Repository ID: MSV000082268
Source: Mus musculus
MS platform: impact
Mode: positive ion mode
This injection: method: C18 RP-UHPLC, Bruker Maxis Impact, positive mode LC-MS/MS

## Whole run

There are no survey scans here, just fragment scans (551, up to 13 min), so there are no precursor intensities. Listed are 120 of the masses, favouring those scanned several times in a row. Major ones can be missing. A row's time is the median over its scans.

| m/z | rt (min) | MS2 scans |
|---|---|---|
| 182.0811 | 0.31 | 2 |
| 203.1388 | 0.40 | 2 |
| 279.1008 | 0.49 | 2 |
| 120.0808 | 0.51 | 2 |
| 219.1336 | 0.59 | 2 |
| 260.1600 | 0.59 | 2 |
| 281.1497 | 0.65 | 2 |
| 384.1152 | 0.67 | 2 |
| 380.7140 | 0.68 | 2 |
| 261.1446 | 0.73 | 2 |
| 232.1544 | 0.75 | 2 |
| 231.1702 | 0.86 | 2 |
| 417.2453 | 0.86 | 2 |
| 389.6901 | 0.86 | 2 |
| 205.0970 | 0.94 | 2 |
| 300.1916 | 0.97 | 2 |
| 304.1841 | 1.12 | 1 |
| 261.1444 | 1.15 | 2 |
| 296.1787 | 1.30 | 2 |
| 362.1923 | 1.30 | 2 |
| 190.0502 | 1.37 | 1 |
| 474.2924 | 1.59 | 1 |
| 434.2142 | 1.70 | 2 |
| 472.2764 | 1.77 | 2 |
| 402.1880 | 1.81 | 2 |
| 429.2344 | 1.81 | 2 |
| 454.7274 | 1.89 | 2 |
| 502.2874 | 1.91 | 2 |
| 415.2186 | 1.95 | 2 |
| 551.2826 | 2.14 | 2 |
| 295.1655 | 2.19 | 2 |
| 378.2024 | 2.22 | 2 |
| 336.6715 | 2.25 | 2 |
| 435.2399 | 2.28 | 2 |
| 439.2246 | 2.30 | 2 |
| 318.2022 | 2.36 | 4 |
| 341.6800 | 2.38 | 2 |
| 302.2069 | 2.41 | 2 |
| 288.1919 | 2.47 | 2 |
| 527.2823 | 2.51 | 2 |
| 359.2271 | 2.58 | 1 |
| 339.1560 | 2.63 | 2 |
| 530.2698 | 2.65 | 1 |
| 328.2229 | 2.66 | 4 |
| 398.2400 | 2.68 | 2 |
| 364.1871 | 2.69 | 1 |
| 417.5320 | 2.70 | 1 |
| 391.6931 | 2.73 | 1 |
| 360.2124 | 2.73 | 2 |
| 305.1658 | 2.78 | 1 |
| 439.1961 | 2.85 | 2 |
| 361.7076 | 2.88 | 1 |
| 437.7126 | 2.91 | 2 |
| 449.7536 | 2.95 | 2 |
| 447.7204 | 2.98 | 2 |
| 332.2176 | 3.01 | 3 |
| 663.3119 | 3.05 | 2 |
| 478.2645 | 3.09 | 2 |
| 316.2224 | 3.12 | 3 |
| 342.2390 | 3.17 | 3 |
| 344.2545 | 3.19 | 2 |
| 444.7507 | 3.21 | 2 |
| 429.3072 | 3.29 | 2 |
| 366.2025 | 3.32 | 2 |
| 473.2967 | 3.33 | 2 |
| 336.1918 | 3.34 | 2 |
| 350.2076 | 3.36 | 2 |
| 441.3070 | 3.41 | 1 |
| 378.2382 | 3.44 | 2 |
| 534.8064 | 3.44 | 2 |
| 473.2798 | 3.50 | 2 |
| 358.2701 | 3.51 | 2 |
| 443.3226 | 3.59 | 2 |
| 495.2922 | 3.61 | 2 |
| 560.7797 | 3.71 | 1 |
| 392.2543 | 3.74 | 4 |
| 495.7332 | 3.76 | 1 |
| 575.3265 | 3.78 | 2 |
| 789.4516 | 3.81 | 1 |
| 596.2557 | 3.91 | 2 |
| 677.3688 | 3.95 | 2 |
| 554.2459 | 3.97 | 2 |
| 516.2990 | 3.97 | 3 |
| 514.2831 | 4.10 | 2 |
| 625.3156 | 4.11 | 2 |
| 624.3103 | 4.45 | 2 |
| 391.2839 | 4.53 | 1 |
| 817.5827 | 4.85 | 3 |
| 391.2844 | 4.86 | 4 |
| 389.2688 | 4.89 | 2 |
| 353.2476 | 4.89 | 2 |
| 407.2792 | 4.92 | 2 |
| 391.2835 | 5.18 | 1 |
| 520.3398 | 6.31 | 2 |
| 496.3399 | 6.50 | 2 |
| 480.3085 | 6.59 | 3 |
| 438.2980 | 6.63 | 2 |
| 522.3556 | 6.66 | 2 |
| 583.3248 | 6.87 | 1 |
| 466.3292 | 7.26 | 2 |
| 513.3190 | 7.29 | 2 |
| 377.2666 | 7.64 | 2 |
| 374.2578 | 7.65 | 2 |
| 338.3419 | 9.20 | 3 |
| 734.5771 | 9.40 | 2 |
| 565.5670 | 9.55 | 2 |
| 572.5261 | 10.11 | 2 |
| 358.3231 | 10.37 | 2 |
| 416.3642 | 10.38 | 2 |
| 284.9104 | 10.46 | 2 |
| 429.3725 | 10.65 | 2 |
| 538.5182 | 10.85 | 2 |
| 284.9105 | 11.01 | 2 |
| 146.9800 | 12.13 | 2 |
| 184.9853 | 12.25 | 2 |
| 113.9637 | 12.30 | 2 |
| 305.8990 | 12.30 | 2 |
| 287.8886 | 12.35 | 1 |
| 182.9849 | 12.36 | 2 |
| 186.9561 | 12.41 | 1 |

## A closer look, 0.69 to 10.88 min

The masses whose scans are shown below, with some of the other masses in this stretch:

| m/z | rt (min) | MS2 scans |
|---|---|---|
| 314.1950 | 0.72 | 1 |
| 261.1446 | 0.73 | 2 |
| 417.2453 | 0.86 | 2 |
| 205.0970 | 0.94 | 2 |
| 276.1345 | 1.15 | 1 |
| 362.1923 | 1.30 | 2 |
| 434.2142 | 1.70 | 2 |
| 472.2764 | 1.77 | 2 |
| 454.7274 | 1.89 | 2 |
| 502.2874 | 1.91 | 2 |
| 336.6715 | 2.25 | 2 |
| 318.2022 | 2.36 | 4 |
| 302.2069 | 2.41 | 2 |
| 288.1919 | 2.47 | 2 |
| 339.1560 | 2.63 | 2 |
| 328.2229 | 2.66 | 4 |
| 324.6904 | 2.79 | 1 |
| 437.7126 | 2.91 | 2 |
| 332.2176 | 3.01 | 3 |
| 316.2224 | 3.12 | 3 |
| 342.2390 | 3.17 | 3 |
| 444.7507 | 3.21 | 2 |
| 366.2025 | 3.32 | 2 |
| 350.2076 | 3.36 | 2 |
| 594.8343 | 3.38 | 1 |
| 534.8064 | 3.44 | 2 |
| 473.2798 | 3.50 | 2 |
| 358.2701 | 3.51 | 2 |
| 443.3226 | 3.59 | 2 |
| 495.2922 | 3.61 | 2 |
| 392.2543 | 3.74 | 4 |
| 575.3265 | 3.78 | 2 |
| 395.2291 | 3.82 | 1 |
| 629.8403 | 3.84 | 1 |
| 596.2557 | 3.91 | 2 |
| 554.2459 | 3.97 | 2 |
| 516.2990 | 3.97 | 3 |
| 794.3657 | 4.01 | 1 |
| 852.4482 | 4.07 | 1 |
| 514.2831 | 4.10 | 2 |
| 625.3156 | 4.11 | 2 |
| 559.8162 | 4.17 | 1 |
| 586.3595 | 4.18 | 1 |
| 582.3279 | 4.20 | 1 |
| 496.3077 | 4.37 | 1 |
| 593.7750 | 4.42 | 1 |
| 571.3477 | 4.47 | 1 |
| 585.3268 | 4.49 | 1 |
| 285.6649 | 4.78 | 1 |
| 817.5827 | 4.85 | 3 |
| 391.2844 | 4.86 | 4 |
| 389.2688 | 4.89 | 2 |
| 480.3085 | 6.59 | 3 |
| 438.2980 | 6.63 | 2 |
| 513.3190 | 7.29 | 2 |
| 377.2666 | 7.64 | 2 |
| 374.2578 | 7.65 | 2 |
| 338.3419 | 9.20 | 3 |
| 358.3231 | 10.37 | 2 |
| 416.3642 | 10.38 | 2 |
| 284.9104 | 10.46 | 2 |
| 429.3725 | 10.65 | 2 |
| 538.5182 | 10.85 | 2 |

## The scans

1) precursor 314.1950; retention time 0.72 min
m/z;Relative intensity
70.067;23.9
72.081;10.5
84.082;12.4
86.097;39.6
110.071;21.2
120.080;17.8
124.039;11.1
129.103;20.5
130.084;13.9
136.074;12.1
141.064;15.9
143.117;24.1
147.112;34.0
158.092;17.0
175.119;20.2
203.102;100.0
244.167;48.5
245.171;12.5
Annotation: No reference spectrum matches. No confident formula. Fragments with one fitting formula: 110.071 C5H8N3+, 86.097 C5H12N+, 72.081 C4H10N+.

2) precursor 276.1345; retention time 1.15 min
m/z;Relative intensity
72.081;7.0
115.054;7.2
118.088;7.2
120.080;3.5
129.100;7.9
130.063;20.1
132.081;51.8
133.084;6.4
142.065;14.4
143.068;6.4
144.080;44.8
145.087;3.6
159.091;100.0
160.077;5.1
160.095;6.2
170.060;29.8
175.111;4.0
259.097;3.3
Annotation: Tentatively tryptophylalanine, CC(NC(=O)C(N)Cc1c[nH]c2ccccc12)C(=O)O or a related isomer (C14H17N3O3, [M+H]+). Class: Carboxylic acids and derivatives.
Peaks: 72.081: C4H10N+; 115.054: C9H7+; 132.081: C9H10N+; 142.065: C10H8N+; 144.080: C10H10N+; 159.091: C10H11N2+; 170.060: C11H8NO+

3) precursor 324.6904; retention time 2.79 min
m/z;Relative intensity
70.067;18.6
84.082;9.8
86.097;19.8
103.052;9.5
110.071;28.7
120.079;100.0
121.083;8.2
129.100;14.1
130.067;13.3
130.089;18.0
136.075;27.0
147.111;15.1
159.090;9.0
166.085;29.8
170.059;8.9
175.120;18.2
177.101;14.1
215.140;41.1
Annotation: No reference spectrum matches. No confident formula. Fragments with one fitting formula: 110.071 C5H8N3+, 86.097 C5H12N+.

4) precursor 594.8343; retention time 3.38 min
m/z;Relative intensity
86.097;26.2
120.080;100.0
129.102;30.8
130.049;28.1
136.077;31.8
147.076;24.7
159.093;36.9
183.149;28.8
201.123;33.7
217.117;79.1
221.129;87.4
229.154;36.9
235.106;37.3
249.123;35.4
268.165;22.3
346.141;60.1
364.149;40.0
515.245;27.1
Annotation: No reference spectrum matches. No confident formula. Fragments with one fitting formula: 147.076 C5H11N2O3+, 130.049 C5H8NO3+.

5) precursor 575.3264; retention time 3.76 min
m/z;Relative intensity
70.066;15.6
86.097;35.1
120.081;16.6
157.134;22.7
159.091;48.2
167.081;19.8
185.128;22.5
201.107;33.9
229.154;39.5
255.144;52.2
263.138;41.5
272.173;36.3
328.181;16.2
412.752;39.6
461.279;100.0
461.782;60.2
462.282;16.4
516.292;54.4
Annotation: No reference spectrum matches. No confident formula. Fragments with one fitting formula: 167.081 C8H11N2O2+, 159.091 C10H11N2+, 157.134 C8H17N2O+, 86.097 C5H12N+.

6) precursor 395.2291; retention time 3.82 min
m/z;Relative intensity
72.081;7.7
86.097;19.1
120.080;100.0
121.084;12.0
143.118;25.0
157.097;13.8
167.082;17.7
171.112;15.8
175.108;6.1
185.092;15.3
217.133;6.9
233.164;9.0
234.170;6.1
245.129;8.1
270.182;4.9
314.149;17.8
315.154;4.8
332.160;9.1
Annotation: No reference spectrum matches. Candidate ion formulas, none certain: C19H31N4O5+, score 0.20. Fragments with one fitting formula: 167.082 C8H11N2O2+, 143.118 C7H15N2O+, 72.081 C4H10N+.

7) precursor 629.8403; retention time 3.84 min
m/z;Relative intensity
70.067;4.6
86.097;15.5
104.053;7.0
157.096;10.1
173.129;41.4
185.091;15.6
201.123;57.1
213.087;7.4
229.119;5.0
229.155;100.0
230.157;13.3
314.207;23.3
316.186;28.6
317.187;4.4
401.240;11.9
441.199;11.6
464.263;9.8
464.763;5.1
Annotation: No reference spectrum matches. No confident formula. Fragments with one fitting formula: 173.129 C8H17N2O2+, 86.097 C5H12N+.

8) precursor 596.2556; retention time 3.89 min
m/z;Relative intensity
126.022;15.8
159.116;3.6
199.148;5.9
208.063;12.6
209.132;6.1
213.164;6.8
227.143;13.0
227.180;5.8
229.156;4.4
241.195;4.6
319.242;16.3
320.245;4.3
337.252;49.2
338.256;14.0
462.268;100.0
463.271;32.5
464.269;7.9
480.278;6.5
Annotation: Tentatively 3-Sulfocholyltaurine, CC(CCC(=O)NCCS(=O)(=O)O)C1CCC2C3C(O)CC4CC(OS(=O)(=O)O)CCC4(C)C3CC(O)C12C or a related isomer (C26H45NO10S2, [M+H]+). Class: Steroids and steroid derivatives.
Peaks: 126.022: C2H8NO3S+; 199.148: C15H19+; 208.063: C7H14NO4S+; 209.132: C16H17+; 213.164: C16H21+; 227.143: C16H19O+; 227.180: C17H23+; 241.195: C18H25+; 319.242: C24H31+; 337.252: C24H33O+; 462.268: C22H40NO9+; 464.269: C22H42NO7S+; 480.278: C22H42NO10+
Structure candidates for C26H45NO10S2 [M+H]+, most likely first: 0.40 3-Sulfocholyltaurine, CC(CCC(=O)NCCS(=O)(=O)O)C1CCC2C3C(O)CC4CC(OS(=O)(=O)O)CCC4(C)C3CC(O)C12C; 0.13 CC(CCC(=O)NCCS(=O)(=O)O)C1CCC2C3C(OS(=O)(=O)O)CC4CC(O)CCC4(C)C3CC(O)C12C; 0.06 CC(CCC(=O)NCCS(=O)(=O)O)C1CCC2C3C(OS(=O)(=O)O)C(O)C4CC(O)CCC4(C)C3CCC12C; 0.41 none of these

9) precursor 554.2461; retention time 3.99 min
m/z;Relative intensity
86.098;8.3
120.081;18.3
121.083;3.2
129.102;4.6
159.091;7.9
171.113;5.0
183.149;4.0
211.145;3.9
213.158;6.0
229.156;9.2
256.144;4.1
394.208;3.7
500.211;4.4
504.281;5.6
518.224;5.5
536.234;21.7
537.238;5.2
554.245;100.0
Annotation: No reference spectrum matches. No confident formula. Mass differences fit H2O to 536.234, 2 H2O to 518.224.

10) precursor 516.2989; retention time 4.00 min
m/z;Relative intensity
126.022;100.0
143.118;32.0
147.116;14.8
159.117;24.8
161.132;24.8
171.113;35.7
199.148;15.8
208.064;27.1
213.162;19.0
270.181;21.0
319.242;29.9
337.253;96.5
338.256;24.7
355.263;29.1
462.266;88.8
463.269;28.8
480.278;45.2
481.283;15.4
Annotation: Likely formula C26H45NO7S ([M+H]+, ion C26H46NO7S+). Class: Steroids and steroid derivatives.
Peaks: 126.022: C2H8NO3S+; 147.116: C11H15+; 159.117: C12H15+; 161.132: C12H17+; 199.148: C15H19+; 208.064: C7H14NO4S+; 319.242: C24H31+; 337.253: C24H33O+; 355.263: C24H35O2+; 462.266: C26H40NO4S+ (loss of 3 H2O); 480.278: C26H42NO5S+ (loss of 2 H2O)

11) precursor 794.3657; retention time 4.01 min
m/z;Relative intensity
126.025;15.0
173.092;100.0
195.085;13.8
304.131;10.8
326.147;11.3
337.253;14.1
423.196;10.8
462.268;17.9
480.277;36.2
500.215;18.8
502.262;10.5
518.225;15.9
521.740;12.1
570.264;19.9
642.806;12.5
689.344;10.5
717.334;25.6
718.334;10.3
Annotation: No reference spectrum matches. No confident formula. Fragments with one fitting formula: 173.092 C7H13N2O3+.

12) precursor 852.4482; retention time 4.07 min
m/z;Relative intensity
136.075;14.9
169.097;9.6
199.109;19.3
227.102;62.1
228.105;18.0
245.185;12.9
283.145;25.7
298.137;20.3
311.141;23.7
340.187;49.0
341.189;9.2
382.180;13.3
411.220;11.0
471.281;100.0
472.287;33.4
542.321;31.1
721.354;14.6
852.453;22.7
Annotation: Ion formula probably C43H62N7O11+.
Peaks: 136.075: C8H10NO+; 169.097: C8H13N2O2+; 227.102: C10H15N2O4+; 245.185: C12H25N2O3+; 311.141: C21H17N3+•; 382.180: C26H24NO2+; 411.220: C14H31N6O8+; 721.354: C37H49N6O9+; 852.453: C43H62N7O11+ (precursor)

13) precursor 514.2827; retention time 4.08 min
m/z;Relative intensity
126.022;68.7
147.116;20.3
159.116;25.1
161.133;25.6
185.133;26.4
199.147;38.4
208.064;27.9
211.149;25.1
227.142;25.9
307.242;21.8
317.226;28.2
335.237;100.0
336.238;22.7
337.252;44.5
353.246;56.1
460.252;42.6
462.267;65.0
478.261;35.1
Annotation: [M+H]+ of C26H43NO7S; best candidate, uncertain: 7-oxo-taurodeoxycholate, CC(CCC(=O)NCCS(=O)(=O)O)C1CCC2C3C(=O)CC4CC(O)CCC4(C)C3CC(O)C12C. Class: Steroids and steroid derivatives.
Peaks: 126.022: C2H8NO3S+; 159.116: C12H15+; 161.133: C12H17+; 185.133: C14H17+; 199.147: C15H19+; 208.064: C7H14NO4S+; 211.149: C16H19+; 227.142: C16H19O+; 307.242: C23H31+; 317.226: C24H29+; 335.237: C24H31O+; 337.252: C24H33O+; 353.246: C24H33O2+; 460.252: C26H38NO4S+ (loss of 3 H2O); 478.261: C26H40NO5S+ (loss of 2 H2O)
Structure candidates for C26H43NO7S [M+H]+, most likely first: 0.50 7-oxo-taurodeoxycholate, CC(CCC(=O)NCCS(=O)(=O)O)C1CCC2C3C(=O)CC4CC(O)CCC4(C)C3CC(O)C12C; 0.50 none of these

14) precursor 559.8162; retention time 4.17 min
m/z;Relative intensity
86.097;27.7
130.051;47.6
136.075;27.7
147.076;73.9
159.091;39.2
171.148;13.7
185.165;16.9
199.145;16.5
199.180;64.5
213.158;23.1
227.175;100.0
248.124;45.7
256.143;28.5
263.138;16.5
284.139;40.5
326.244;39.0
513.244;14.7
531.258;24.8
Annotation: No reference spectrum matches. No confident formula. Fragments with one fitting formula: 159.091 C10H11N2+, 147.076 C5H11N2O3+.

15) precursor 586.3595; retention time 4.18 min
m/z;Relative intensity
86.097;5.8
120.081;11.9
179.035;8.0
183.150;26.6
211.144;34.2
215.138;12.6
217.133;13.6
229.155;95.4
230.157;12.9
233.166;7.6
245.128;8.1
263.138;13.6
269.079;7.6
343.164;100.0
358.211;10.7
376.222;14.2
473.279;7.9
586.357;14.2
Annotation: Likely formula C31H47N5O6 ([M+H]+, ion C31H48N5O6+). Class: Polypeptides. This scan alone may not settle the call.
Peaks: 86.097: C5H12N+; 183.150: C10H19N2O+; 211.144: C11H19N2O2+; 215.138: C10H19N2O3+; 217.133: C13H17N2O+; 229.155: C11H21N2O3+; 245.128: C14H17N2O2+; 263.138: C14H19N2O3+; 343.164: C19H23N2O4+; 358.211: C20H28N3O3+; 376.222: C20H30N3O4+; 473.279: C30H37N2O3+; 586.357: C31H48N5O6+ (precursor)

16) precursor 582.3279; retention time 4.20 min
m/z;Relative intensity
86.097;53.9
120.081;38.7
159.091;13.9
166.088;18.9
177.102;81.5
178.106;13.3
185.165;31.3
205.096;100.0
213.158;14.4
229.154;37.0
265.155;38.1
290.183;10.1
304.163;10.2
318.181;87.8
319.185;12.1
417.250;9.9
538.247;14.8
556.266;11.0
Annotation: Likely formula C31H43N5O6 ([M+H]+, ion C31H44N5O6+). This scan alone may not settle the call.
Peaks: 86.097: C5H12N+; 159.091: C10H11N2+; 177.102: C10H13N2O+; 185.165: C10H21N2O+; 205.096: C9H11N5O+•; 229.154: C11H21N2O3+; 265.155: C14H21N2O3+; 318.181: C17H24N3O3+; 417.250: C22H33N4O4+
Structure candidates for C31H43N5O6 [M+H]+, most likely first: 0.14 CCC(C)C(NC(=O)C(Cc1ccccc1)NC(=O)CN)C(=O)NC(C(=O)NC(Cc1ccccc1)C(=O)O)C(C)C (in silico); 0.86 none of these

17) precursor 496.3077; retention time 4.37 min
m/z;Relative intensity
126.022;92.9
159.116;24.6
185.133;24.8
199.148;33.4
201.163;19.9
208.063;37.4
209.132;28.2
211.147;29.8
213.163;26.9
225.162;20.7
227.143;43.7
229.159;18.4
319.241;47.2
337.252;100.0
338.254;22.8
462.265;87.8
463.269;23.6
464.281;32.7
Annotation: Ion formula probably C27H46NO5S+.
Peaks: 126.022: C2H8NO3S+; 159.116: C12H15+; 185.133: C14H17+; 199.148: C15H19+; 201.163: C15H21+; 208.063: C7H14NO4S+; 209.132: C16H17+; 213.163: C16H21+; 227.143: C16H19O+; 229.159: C16H21O+; 319.241: C24H31+; 337.252: C24H33O+; 462.265: C26H40NO4S+; 464.281: C26H42NO4S+ (loss of CH4O)

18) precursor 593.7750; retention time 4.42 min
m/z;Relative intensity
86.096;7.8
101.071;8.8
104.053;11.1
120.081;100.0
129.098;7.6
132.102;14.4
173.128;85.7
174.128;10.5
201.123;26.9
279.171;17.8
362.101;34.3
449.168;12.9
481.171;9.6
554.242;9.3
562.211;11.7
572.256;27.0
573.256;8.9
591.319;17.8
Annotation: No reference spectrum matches. No confident formula. Fragments with one fitting formula: 132.102 C6H14NO2+, 101.071 C4H9N2O+, 86.096 C5H12N+.

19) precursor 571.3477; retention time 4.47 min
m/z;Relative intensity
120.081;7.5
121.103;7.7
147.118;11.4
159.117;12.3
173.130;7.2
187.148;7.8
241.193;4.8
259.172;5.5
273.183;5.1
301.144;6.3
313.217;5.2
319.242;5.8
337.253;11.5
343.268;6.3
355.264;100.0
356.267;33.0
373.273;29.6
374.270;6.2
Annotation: Ion formula C30H51O10+; adduct and structure open. This scan alone may not settle the call. Much of the strong signal is not assigned to this ion.

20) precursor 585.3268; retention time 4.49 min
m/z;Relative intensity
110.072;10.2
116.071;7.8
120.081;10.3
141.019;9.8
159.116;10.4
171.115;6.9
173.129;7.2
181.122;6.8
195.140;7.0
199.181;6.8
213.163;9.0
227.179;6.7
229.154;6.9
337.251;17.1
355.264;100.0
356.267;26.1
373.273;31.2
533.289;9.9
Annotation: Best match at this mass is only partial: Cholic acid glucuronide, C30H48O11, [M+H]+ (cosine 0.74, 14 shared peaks). No confident formula.

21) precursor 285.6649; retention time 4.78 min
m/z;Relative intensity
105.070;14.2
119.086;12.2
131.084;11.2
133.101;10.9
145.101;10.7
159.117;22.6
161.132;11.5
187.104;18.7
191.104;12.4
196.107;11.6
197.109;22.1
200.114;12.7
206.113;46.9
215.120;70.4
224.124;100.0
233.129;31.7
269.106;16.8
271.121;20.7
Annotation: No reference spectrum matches. No confident formula.

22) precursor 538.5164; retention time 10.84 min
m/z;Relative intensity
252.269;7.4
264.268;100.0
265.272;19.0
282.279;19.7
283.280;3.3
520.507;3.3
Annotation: Probably Cer 34:1;O2, C34H67NO3, as [M+H]+.
Peaks: 252.269: C17H34N+; 264.268: C18H34N+; 282.279: C18H36NO+

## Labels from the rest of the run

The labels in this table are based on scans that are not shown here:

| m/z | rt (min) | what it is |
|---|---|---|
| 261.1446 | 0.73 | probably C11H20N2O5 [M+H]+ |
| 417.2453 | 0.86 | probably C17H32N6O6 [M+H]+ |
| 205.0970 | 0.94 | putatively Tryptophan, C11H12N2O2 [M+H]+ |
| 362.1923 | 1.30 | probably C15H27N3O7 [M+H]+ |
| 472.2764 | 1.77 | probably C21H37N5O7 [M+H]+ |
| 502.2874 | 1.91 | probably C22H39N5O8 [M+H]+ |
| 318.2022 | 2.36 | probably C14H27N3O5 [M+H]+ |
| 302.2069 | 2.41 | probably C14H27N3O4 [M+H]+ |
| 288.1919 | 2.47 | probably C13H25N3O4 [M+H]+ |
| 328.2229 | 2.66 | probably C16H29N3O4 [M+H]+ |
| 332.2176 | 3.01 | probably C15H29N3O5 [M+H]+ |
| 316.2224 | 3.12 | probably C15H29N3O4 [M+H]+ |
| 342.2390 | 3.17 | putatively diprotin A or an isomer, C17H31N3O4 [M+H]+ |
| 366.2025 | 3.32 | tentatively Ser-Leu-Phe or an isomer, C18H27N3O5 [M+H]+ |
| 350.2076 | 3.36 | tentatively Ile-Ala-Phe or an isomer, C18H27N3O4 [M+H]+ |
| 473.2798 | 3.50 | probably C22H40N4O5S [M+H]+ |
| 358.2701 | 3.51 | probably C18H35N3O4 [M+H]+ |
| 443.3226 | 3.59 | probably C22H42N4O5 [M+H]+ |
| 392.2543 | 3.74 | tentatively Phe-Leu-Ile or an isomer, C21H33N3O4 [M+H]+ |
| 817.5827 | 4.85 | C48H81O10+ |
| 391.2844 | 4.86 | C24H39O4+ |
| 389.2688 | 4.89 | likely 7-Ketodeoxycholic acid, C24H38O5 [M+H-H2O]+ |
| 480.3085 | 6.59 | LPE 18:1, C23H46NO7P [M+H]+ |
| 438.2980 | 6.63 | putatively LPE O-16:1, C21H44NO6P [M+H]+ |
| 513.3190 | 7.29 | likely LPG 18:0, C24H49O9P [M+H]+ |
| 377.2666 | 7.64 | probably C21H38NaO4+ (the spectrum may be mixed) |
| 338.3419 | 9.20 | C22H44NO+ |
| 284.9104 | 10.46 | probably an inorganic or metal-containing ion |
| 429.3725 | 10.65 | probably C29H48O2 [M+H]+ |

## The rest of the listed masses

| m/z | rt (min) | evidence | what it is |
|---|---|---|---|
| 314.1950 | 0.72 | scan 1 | no label |
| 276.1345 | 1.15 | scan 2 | tentatively tryptophylalanine or an isomer, C14H17N3O3 [M+H]+ |
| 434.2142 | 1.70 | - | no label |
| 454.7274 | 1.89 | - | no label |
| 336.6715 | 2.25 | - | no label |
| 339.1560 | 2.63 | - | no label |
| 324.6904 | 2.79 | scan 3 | no label |
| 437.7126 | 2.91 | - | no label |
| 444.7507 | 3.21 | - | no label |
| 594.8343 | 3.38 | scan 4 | no label |
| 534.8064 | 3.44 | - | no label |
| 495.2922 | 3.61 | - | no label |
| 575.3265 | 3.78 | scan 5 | no label |
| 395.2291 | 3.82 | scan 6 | no label |
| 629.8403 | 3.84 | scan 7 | no label |
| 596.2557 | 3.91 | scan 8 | tentatively 3-Sulfocholyltaurine or an isomer, C26H45NO10S2 [M+H]+ |
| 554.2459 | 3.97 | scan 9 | no label |
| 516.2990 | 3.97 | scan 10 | probably C26H45NO7S [M+H]+ |
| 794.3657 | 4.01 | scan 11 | no label |
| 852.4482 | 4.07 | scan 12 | tentatively C43H62N7O11+ |
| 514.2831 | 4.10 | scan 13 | tentatively 7-oxo-taurodeoxycholate, C26H43NO7S [M+H]+ |
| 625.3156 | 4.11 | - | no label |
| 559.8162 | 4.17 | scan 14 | no label |
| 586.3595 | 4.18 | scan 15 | probably C31H47N5O6 [M+H]+ |
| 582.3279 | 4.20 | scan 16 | probably C31H43N5O6 [M+H]+ |
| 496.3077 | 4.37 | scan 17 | tentatively C27H46NO5S+ |
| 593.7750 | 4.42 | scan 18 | no label |
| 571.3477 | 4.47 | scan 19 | probably C30H51O10+ (the spectrum may be mixed) |
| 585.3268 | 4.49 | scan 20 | no label |
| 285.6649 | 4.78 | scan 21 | no label |
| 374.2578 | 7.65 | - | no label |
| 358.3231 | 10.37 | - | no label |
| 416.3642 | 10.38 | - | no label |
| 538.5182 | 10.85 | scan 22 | likely Cer 34:1;O2, C34H67NO3 [M+H]+ |